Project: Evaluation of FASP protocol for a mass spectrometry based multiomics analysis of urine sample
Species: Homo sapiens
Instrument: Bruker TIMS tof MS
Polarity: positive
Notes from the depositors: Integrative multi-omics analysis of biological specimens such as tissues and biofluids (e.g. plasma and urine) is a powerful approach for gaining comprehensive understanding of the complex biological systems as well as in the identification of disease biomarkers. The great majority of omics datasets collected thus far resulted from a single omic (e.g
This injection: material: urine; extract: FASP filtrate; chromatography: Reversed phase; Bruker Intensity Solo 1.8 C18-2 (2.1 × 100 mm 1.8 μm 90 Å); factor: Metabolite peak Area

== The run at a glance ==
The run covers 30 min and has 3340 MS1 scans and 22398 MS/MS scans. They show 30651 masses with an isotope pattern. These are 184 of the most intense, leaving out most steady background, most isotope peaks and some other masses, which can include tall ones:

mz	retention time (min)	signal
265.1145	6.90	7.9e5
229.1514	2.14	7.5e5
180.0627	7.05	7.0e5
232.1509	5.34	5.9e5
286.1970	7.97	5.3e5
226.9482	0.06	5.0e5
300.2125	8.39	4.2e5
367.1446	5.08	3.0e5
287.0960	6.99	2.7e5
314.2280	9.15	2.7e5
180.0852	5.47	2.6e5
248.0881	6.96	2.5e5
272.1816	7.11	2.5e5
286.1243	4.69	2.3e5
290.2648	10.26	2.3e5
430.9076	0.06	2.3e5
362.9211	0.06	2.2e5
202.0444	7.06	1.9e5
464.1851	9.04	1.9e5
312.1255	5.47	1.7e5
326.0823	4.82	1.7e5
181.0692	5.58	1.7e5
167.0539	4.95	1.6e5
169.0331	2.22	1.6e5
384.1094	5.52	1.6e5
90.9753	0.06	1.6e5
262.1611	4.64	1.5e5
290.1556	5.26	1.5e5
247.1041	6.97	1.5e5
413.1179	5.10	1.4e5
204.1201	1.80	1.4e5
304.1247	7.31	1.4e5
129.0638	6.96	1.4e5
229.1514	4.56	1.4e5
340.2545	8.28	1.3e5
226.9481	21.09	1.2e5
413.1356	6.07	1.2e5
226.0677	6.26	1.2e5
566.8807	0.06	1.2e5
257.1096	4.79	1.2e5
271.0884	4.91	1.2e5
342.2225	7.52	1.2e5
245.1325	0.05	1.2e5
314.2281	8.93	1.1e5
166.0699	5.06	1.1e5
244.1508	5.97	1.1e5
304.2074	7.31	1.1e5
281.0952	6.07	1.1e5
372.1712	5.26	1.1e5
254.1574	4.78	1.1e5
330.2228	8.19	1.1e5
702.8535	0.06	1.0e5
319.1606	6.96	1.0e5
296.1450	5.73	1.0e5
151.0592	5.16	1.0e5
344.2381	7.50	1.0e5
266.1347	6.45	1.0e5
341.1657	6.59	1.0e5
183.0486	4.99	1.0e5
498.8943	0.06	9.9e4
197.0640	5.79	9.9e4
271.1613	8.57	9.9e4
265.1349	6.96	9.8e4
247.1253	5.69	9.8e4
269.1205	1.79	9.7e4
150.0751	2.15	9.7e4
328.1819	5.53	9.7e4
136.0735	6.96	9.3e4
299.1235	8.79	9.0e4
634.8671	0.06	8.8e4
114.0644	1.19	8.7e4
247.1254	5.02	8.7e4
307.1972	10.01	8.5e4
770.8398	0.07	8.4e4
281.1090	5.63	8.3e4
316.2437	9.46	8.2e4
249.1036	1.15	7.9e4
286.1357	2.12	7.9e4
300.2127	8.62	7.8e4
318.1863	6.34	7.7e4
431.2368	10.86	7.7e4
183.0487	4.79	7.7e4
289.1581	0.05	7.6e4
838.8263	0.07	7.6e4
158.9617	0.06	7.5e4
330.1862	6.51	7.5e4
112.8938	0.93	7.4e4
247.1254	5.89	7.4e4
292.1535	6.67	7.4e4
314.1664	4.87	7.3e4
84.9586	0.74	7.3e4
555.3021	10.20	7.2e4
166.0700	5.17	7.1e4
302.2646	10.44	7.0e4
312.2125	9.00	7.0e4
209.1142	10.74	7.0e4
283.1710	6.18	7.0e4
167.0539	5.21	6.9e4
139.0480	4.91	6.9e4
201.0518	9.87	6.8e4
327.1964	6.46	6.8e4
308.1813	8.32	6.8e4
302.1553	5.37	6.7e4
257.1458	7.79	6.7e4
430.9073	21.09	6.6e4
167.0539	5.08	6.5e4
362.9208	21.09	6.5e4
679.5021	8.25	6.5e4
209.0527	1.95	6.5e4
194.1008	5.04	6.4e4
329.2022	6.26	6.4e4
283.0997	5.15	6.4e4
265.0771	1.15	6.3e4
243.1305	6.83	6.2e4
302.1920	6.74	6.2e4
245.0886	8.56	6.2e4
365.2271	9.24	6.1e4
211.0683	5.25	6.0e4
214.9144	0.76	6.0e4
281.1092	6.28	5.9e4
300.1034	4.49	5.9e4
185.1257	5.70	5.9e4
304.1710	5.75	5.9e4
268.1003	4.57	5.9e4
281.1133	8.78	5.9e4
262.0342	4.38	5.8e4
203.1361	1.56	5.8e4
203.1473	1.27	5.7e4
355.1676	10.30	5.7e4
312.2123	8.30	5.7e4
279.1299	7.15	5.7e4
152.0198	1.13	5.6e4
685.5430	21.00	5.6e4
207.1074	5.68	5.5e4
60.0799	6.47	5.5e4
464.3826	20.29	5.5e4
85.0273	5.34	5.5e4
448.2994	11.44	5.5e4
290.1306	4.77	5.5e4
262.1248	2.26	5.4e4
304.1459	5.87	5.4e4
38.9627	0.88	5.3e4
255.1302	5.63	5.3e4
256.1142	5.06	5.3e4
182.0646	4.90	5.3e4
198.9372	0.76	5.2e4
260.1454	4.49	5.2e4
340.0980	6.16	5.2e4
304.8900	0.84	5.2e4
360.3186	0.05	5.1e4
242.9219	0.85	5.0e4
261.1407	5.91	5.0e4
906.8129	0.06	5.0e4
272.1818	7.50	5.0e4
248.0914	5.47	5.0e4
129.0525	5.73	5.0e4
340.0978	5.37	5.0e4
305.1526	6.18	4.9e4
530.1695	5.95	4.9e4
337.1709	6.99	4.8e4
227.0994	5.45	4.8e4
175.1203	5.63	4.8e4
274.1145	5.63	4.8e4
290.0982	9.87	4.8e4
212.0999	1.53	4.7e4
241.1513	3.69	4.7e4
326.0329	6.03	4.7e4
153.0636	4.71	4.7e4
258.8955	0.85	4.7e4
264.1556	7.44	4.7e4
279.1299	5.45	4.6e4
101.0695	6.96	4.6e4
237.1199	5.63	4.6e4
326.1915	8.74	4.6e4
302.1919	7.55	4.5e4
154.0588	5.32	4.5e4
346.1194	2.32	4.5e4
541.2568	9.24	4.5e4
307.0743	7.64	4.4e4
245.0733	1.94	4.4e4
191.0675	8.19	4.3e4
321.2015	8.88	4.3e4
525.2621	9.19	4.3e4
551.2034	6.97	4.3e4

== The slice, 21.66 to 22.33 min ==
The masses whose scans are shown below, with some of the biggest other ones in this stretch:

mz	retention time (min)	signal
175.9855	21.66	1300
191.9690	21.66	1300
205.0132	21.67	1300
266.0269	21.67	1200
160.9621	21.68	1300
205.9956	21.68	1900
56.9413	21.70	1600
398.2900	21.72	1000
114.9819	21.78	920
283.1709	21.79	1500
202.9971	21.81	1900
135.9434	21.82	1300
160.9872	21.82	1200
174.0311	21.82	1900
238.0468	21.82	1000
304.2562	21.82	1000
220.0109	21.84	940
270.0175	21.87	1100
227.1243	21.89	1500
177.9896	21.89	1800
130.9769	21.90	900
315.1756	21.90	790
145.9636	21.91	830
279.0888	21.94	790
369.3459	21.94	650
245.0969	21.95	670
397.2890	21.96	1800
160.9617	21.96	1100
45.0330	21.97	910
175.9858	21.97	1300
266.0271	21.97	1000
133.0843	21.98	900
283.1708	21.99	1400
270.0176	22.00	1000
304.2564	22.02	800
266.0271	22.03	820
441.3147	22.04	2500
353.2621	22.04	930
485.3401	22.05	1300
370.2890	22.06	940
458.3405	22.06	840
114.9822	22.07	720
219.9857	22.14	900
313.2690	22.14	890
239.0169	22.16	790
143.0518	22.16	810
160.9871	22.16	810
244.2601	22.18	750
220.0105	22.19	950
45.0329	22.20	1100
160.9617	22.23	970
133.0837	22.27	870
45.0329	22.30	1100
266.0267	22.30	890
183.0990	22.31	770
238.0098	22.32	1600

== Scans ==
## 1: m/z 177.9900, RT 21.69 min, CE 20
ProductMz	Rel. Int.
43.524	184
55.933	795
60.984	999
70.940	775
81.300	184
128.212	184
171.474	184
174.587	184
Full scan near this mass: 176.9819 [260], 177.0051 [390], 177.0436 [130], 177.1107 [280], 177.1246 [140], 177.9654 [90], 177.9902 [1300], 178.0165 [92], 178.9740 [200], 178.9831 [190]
Reads as inorganic or metal-containing ion. A better scan would help confirm this.

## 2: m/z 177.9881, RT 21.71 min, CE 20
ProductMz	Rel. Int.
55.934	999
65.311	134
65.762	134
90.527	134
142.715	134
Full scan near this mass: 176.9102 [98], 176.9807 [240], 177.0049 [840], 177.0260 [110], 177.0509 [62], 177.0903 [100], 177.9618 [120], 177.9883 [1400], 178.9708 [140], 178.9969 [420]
Reads as inorganic or metal-containing ion. A better scan would help confirm this.

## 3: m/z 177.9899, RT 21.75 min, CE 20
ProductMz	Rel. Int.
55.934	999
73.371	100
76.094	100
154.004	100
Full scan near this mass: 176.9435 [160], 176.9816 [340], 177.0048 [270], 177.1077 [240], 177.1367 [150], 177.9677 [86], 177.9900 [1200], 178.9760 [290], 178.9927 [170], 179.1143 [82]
Reads as inorganic or metal-containing ion. A better scan would help confirm this.

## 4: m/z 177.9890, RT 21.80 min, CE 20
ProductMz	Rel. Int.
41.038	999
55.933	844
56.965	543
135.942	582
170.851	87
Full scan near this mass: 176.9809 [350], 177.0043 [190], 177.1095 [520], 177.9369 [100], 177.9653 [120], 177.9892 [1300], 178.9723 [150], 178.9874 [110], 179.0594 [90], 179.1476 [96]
Reads as inorganic or metal-containing ion.

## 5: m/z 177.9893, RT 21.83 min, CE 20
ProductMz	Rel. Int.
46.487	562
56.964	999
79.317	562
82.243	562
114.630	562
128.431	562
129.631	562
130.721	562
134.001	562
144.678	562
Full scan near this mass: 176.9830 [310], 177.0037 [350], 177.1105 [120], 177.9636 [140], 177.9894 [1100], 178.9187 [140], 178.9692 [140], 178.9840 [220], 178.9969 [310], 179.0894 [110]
Reads as inorganic or metal-containing ion. A better scan would help confirm this.

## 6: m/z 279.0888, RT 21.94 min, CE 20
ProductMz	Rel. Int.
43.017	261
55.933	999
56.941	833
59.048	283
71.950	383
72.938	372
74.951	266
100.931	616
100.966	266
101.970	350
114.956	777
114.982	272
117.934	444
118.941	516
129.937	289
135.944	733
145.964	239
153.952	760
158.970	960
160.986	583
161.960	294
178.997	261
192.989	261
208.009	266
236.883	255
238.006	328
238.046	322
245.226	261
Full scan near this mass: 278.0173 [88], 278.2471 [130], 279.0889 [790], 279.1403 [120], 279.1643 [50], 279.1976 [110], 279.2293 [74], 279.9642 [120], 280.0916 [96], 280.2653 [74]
Low-mass fragments fit 59.048 C3H7O+, 43.017 C2H3O+.

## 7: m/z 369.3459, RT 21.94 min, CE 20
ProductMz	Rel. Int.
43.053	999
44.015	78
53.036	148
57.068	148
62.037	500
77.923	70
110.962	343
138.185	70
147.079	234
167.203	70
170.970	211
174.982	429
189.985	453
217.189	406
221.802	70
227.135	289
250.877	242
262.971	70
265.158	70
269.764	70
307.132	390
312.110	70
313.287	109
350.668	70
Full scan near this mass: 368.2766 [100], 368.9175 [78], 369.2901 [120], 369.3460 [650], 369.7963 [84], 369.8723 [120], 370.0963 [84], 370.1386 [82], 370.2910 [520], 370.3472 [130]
Low-mass fragments fit 57.068 C4H9+, 43.053 C3H7+. The spectrum may be mixed.

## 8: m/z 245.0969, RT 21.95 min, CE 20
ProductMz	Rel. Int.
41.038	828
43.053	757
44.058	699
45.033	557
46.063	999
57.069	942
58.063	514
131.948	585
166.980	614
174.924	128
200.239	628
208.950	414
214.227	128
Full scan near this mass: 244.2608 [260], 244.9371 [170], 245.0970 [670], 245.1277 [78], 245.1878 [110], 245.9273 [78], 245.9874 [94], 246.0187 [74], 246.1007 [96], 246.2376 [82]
Low-mass fragments fit 58.063 C3H8N+, 57.069 C4H9+, 46.063 C2H8N+, 45.033 C2H5O+, 43.053 C3H7+, 41.038 C3H5+.

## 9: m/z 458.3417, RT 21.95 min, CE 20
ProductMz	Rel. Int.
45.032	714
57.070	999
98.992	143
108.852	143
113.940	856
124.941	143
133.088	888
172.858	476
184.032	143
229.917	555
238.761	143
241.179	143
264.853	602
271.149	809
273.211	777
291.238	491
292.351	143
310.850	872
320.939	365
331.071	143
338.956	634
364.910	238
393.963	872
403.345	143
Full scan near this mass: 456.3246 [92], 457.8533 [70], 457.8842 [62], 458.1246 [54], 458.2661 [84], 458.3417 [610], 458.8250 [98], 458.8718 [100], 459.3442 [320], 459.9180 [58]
Best ion formula, uncertain: C25H48NO6+. This ion alone may not settle the call. Some main peaks are unassigned, so the spectrum may be mixed.

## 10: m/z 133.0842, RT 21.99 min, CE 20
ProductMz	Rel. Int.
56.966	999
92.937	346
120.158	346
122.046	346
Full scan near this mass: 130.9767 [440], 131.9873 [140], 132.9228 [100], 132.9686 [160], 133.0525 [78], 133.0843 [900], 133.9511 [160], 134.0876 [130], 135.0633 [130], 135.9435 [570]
Best ion formula, uncertain: C6H13O3+. Some main peaks are unassigned, so the spectrum may be mixed.

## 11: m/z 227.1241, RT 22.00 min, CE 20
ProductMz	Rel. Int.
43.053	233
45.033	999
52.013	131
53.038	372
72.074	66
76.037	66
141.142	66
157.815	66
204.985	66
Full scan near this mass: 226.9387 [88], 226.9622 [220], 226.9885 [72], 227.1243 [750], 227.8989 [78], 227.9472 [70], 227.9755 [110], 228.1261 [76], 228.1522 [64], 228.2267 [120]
Low-mass fragments fit 45.033 C2H5O+, 43.053 C3H7+. Tentative formulas, best first: C12H19O4+ 0.16.

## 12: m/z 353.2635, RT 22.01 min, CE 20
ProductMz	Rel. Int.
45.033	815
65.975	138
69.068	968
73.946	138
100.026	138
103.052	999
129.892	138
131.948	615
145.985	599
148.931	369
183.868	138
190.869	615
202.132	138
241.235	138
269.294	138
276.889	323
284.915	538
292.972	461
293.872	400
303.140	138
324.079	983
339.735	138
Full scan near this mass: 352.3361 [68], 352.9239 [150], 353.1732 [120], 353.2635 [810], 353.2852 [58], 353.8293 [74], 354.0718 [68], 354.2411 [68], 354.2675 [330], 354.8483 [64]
Best ion formula, uncertain: C21H37O4+. This ion alone may not settle the call. Some main peaks are unassigned, so the spectrum may be mixed.

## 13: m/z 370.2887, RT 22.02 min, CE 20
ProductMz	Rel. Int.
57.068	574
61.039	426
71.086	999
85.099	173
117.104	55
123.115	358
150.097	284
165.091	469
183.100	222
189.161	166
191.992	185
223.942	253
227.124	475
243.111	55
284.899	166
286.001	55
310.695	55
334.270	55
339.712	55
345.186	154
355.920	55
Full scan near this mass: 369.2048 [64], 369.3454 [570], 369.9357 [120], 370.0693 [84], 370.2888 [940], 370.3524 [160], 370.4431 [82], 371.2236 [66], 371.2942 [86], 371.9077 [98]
Best ion formula, uncertain: C21H40NO4+. A better scan would help confirm this.
Assigned peaks: 334.270 C21H36NO2+ loss of 2 H2O | 227.124 C12H19O4+ | 189.161 C14H21+ | 183.100 C10H15O3+ | 165.091 C10H13O2+ | 123.115 C9H15+ | 85.099 C6H13+ | 71.086 C5H11+ | 57.068 C4H9+

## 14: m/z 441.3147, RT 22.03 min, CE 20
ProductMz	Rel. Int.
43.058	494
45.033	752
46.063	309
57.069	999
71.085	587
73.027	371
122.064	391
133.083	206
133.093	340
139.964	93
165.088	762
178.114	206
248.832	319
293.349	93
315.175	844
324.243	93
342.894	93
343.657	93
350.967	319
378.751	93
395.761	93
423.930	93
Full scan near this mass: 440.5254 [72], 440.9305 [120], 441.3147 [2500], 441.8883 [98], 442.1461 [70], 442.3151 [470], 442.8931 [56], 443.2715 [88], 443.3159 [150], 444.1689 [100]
Best ion formula, uncertain: C25H45O6+. A better scan would help confirm this.
Chance of each structure for C25H44O6 [M+H]+: CCCCCCCCCc1ccc(OCCOCCOCCOCCOCCO)cc1 (29%) | other (71%)
Assigned peaks: 315.175 C16H27O6+ | 73.027 C3H5O2+ | 71.085 C5H11+ | 57.069 C4H9+ | 45.033 C2H5O+

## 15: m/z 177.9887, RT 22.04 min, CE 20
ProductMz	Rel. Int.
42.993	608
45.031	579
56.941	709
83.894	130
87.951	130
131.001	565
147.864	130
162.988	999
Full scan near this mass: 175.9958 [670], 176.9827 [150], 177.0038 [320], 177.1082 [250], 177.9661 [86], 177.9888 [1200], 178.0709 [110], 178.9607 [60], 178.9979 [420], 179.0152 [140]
Reads as inorganic or metal-containing ion. A better scan would help confirm this.

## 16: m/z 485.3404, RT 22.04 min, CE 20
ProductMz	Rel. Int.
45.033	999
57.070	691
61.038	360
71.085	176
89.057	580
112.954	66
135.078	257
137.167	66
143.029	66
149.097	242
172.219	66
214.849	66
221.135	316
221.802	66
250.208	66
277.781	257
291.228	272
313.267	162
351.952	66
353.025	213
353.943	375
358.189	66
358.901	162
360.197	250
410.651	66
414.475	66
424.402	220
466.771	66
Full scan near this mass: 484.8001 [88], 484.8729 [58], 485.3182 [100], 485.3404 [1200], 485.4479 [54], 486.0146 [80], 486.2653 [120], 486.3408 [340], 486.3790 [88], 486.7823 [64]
Low-mass fragments fit 71.085 C5H11+, 57.070 C4H9+, 45.033 C2H5O+.

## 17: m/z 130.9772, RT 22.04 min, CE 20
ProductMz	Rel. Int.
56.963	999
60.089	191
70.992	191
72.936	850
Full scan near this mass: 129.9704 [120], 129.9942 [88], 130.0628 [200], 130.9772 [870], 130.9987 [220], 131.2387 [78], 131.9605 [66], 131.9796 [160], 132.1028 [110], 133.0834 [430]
Reads as inorganic or metal-containing ion.

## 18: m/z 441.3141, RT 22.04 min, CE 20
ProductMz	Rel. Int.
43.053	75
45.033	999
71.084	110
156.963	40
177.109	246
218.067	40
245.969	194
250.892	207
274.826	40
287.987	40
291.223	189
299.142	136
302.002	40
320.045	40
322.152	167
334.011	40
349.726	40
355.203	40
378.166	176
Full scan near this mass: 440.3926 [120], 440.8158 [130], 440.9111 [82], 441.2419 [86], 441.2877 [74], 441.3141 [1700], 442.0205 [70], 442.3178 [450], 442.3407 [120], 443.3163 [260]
Low-mass fragments fit 71.084 C5H11+, 45.033 C2H5O+, 43.053 C3H7+.

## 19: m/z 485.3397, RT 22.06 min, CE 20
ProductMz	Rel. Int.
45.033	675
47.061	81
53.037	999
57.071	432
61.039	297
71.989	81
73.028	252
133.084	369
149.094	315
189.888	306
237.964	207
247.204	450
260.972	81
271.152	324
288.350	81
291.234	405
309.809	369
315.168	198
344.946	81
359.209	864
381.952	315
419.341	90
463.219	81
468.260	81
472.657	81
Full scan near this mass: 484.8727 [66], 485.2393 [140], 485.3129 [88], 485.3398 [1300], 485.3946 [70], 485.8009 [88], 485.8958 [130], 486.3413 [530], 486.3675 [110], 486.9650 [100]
Low-mass fragments fit 73.028 C3H5O2+, 57.071 C4H9+, 45.033 C2H5O+.

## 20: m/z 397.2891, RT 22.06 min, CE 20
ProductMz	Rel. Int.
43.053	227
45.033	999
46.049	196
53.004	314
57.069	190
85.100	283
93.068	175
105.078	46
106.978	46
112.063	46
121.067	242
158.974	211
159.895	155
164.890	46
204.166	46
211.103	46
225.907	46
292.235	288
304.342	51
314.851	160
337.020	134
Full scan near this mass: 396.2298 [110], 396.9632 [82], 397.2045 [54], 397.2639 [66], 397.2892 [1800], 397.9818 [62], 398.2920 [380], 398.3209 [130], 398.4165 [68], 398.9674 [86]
Best ion formula, uncertain: C23H41O5+. A better scan would help confirm this.
Chance of each structure for C23H40O5 [M+H]+: Pimilprost, CCCCC(C)CC(O)C=CC1C(O)CC2CC(CCOCC(=O)OC)CC21 (17%) | other (83%)
Assigned peaks: 93.068 C7H9+ | 85.100 C6H13+ | 57.069 C4H9+ | 53.004 C3HO+ | 45.033 C2H5O+ | 43.053 C3H7+

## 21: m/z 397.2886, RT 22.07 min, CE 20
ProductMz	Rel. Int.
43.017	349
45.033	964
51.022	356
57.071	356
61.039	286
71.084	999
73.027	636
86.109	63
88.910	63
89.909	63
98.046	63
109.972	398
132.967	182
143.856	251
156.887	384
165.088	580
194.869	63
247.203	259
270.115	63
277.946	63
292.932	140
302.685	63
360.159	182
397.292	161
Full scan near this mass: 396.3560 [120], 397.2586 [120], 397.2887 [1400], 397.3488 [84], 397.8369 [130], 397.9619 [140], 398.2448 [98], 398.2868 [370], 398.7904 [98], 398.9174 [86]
Best ion formula, uncertain: C23H41O5+. A better scan would help confirm this.
Chance of each structure for C23H40O5 [M+H]+: Pimilprost, CCCCC(C)CC(O)C=CC1C(O)CC2CC(CCOCC(=O)OC)CC21 (17%) | other (83%)
Assigned peaks: 397.292 C23H41O5+ (precursor) | 247.203 C17H27O+ | 73.027 C3H5O2+ | 71.084 C5H11+ | 57.071 C4H9+ | 51.022 C4H3+ | 45.033 C2H5O+ | 43.017 C2H3O+

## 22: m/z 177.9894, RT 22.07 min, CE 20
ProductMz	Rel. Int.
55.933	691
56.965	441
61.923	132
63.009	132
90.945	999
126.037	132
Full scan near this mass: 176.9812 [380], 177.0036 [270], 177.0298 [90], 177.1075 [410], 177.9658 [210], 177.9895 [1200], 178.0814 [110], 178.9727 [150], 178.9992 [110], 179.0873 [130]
Reads as inorganic or metal-containing ion.

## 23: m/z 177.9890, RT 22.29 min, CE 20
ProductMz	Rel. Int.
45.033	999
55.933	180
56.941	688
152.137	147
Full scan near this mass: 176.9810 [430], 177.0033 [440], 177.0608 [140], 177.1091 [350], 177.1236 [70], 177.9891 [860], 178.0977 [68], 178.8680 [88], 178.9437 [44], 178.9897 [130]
Reads as inorganic or metal-containing ion. A better scan would help confirm this.

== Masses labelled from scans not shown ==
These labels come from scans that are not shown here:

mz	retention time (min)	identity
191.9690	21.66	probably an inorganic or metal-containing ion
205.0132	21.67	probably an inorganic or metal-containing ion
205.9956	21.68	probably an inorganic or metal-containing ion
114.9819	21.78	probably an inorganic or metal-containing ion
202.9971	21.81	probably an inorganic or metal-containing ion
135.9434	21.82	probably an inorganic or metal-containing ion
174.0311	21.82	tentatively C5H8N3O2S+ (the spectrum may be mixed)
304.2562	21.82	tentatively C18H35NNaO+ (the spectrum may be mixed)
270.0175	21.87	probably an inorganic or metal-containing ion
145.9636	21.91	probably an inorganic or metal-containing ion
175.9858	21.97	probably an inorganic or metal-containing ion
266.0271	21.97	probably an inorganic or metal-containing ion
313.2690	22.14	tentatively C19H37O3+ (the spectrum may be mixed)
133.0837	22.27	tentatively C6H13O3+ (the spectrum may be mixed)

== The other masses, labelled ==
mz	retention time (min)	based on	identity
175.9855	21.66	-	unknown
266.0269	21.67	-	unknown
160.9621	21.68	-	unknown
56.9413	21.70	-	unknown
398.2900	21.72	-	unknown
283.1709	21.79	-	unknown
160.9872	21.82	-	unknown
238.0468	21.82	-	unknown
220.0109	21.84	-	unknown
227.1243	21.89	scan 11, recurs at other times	unknown (perhaps background, or a peak's tail)
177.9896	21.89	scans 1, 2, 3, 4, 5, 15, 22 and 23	probably an inorganic or metal-containing ion
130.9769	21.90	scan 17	probably an inorganic or metal-containing ion
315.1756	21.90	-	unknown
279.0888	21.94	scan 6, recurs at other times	unknown (perhaps background, or a peak's tail)
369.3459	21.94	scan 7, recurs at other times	unknown (perhaps background, or a peak's tail)
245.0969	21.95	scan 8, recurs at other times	unknown (perhaps background, or a peak's tail)
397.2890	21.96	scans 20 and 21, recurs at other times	tentatively C23H41O5+ (perhaps background, or a peak's tail)
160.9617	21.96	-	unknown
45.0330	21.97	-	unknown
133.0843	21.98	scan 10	tentatively C6H13O3+ (the spectrum may be mixed)
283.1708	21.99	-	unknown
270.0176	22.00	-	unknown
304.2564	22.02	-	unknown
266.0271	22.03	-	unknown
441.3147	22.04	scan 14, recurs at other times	tentatively C25H45O6+ (perhaps background, or a peak's tail)
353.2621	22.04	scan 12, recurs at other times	tentatively C21H37O4+ (the spectrum may be mixed) (perhaps background, or a peak's tail)
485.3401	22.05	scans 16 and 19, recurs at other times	unknown (perhaps background, or a peak's tail)
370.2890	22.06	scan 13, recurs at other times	tentatively C21H40NO4+ (perhaps background, or a peak's tail)
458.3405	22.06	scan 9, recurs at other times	tentatively C25H48NO6+ (the spectrum may be mixed) (perhaps background, or a peak's tail)
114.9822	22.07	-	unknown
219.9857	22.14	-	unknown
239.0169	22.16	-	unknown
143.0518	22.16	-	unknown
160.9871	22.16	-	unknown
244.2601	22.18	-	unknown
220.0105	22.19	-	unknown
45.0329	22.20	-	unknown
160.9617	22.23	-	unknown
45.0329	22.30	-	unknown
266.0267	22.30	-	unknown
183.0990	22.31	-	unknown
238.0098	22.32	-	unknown